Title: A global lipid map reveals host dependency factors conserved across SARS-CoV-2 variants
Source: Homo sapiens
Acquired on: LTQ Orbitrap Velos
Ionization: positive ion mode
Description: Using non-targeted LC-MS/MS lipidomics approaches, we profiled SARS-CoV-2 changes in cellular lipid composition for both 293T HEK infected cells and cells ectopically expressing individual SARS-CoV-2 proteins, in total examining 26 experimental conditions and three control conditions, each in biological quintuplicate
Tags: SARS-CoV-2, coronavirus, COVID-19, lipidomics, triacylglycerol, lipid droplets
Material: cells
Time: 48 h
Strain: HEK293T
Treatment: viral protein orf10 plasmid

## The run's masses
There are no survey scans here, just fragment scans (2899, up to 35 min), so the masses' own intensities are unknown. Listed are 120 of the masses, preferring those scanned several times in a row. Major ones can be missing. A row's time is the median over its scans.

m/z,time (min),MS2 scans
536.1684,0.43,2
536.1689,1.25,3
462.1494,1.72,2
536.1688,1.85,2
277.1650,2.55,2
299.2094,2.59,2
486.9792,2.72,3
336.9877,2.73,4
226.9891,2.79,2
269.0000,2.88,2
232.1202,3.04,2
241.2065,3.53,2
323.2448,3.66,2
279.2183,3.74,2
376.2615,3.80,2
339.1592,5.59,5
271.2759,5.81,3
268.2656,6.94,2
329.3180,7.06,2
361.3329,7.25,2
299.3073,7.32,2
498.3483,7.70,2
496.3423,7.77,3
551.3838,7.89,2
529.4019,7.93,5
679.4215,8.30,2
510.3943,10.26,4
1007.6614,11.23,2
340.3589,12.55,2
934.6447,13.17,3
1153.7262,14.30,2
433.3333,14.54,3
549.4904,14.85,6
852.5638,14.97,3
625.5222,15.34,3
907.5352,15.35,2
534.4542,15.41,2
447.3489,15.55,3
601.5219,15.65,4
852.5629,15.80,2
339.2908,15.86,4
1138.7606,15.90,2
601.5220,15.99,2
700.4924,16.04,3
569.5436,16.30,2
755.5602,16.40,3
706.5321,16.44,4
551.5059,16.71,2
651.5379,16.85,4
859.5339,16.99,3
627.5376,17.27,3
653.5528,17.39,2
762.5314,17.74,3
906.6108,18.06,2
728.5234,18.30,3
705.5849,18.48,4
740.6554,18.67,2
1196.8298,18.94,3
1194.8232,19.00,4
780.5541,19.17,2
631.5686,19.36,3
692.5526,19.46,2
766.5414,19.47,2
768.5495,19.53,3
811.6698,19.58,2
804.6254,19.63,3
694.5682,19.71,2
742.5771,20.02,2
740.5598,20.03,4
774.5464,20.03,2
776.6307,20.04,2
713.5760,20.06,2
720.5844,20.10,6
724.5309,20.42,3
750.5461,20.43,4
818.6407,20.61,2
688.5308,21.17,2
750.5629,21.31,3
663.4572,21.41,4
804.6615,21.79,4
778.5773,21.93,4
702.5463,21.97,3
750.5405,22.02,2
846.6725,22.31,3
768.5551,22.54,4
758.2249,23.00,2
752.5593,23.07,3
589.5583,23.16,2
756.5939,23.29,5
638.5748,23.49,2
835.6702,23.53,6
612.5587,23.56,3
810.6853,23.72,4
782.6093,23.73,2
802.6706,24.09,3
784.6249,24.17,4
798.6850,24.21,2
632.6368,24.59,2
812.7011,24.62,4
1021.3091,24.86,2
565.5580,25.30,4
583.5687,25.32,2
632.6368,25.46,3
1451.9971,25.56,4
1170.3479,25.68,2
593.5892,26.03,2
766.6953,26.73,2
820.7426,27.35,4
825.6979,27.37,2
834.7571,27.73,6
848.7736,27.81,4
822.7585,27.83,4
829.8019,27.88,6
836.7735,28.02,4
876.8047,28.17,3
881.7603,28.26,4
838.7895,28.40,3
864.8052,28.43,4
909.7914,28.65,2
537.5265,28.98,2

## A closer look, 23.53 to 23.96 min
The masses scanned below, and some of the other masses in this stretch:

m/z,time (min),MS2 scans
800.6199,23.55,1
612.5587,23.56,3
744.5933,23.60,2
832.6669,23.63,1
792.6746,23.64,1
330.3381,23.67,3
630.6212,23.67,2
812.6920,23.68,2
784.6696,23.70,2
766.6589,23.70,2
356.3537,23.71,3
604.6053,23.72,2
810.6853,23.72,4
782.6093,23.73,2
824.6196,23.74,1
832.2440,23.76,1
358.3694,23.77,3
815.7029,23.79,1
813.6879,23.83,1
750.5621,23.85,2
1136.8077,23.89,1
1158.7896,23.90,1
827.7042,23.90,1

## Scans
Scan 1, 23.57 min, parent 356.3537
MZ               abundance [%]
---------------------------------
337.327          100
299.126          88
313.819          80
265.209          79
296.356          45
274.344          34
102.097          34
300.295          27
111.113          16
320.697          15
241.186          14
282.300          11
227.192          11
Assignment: Best ion formula, uncertain: C22H46NO2+. Some main peaks are unassigned, so the spectrum may be mixed.

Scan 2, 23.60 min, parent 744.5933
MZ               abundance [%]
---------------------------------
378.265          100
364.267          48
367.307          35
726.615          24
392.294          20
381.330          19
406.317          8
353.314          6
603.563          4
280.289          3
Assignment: Best ion formula, uncertain: C42H83NO7P+. This scan alone may not settle the call.

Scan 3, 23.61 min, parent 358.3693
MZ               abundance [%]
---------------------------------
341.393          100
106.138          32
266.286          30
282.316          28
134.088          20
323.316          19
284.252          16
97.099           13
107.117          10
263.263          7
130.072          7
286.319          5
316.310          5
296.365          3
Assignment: Best ion formula, uncertain: C22H48NO2+. Some main peaks are unassigned, so the spectrum may be mixed.

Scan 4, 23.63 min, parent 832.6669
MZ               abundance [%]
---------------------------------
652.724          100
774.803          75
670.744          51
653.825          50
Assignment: Best ion formula, uncertain: C48H91NNaO8+. This ion alone may not settle the call.

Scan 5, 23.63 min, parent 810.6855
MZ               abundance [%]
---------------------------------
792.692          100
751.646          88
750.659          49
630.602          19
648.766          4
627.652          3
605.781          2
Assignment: Best ion formula, uncertain: C48H92NO8+. This scan alone may not settle the call.

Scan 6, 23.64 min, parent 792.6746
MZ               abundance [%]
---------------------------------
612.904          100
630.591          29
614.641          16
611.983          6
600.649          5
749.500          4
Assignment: Best ion formula, uncertain: C48H90NO7+. This scan alone may not settle the call. Some main peaks are unassigned, so the spectrum may be mixed.

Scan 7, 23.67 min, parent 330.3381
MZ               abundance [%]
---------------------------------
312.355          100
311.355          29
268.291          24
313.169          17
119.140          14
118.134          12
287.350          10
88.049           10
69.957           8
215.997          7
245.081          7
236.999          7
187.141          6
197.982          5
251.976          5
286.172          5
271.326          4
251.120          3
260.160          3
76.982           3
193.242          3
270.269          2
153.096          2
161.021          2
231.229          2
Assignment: Best ion formula, uncertain: C20H44NO2+. Some main peaks are unassigned, so the spectrum may be mixed.

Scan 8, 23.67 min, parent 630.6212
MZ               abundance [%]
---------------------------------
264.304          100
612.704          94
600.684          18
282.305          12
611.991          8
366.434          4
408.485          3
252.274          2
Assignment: The ion is C42H80NO2+. This scan alone may not settle the call. Some main peaks are unassigned, so the spectrum may be mixed.

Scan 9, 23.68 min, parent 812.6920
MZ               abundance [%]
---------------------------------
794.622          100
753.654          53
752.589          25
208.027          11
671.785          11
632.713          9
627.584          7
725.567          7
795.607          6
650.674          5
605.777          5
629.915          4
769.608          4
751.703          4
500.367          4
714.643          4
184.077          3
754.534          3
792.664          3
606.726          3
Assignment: Best ion formula, uncertain: C48H92NO8+. What was isolated is the M+2 isotope of that ion.

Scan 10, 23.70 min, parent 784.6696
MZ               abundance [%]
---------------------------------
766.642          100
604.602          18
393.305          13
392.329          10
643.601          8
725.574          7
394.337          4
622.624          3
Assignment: The ion is C46H90NO8+. Some main peaks are unassigned, so the spectrum may be mixed.

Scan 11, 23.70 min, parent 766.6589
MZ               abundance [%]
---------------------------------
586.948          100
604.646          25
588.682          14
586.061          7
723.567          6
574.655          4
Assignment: The ion is C46H88NO7+. This scan alone may not settle the call. Some main peaks are unassigned, so the spectrum may be mixed.

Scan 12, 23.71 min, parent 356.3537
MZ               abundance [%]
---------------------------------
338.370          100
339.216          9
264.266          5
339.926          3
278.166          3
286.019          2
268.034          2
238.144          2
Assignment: Best ion formula, uncertain: C22H46NO2+. Some main peaks are unassigned, so the spectrum may be mixed.

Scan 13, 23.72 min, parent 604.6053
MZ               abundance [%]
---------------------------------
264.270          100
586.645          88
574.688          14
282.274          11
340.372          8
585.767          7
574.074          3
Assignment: Best ion formula, uncertain: C40H78NO2+. Some main peaks are unassigned, so the spectrum may be mixed.

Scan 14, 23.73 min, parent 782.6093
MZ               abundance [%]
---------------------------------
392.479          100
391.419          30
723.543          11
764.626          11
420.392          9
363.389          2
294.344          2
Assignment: Best ion formula, uncertain: C45H85NO7P+. Some main peaks are unassigned, so the spectrum may be mixed.

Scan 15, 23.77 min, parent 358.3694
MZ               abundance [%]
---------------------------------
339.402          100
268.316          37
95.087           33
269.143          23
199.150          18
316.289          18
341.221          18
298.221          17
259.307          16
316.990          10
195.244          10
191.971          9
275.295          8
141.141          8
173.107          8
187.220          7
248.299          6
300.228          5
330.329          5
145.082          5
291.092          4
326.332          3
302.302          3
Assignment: Best ion formula, uncertain: C22H48NO2+. This scan alone may not settle the call.

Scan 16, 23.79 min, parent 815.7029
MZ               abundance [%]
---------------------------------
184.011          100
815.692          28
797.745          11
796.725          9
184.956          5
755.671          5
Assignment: The ion is C47H96N2O6P+. This scan alone may not settle the call.

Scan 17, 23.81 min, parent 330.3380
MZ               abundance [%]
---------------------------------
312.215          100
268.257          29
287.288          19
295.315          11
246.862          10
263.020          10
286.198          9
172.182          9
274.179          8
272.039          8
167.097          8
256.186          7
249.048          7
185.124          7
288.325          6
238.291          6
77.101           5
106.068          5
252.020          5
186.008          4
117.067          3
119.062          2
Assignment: Best ion formula, uncertain: C20H44NO2+. This scan alone may not settle the call. Some main peaks are unassigned, so the spectrum may be mixed.

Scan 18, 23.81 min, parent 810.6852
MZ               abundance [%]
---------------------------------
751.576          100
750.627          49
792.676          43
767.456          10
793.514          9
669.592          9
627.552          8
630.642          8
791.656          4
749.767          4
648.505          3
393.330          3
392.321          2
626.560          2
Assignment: Losses from the precursor: H2O to 792.676. Best ion formula, uncertain: C48H92NO8+.

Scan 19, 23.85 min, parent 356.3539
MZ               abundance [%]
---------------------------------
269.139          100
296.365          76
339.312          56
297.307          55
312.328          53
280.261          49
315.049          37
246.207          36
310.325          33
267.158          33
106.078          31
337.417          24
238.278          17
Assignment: Best ion formula, uncertain: C22H46NO2+. Some main peaks are unassigned, so the spectrum may be mixed.

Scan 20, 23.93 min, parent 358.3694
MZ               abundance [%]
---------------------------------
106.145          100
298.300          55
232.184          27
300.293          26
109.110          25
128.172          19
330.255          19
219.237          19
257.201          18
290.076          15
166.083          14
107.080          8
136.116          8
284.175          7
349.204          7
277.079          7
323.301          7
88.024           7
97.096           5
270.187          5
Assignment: Best ion formula, uncertain: C22H48NO2+. Some main peaks are unassigned, so the spectrum may be mixed.

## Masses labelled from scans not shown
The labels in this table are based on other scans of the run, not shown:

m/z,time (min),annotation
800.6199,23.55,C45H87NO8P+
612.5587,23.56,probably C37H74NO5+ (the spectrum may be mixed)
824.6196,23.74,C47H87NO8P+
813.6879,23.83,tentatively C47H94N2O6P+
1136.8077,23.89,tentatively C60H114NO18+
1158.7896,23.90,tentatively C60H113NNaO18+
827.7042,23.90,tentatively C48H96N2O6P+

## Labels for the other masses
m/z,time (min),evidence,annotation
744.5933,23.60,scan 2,tentatively C42H83NO7P+
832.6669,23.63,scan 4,tentatively C48H91NNaO8+
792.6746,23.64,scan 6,tentatively C48H90NO7+ (the spectrum may be mixed)
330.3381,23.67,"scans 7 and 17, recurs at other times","tentatively C20H44NO2+ (the spectrum may be mixed) (perhaps background, or a peak's tail)"
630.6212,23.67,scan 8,probably C42H80NO2+ (the spectrum may be mixed)
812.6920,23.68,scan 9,perhaps an isotope peak of C48H92NO8+
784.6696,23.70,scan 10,probably C46H90NO8+ (the spectrum may be mixed)
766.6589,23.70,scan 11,probably C46H88NO7+ (the spectrum may be mixed)
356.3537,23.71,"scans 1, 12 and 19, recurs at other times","tentatively C22H46NO2+ (the spectrum may be mixed) (perhaps background, or a peak's tail)"
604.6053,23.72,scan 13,tentatively C40H78NO2+ (the spectrum may be mixed)
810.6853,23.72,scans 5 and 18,tentatively C48H92NO8+
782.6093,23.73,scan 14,tentatively C45H85NO7P+ (the spectrum may be mixed)
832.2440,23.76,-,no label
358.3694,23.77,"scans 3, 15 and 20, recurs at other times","tentatively C22H48NO2+ (the spectrum may be mixed) (perhaps background, or a peak's tail)"
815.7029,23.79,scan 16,probably C47H96N2O6P+
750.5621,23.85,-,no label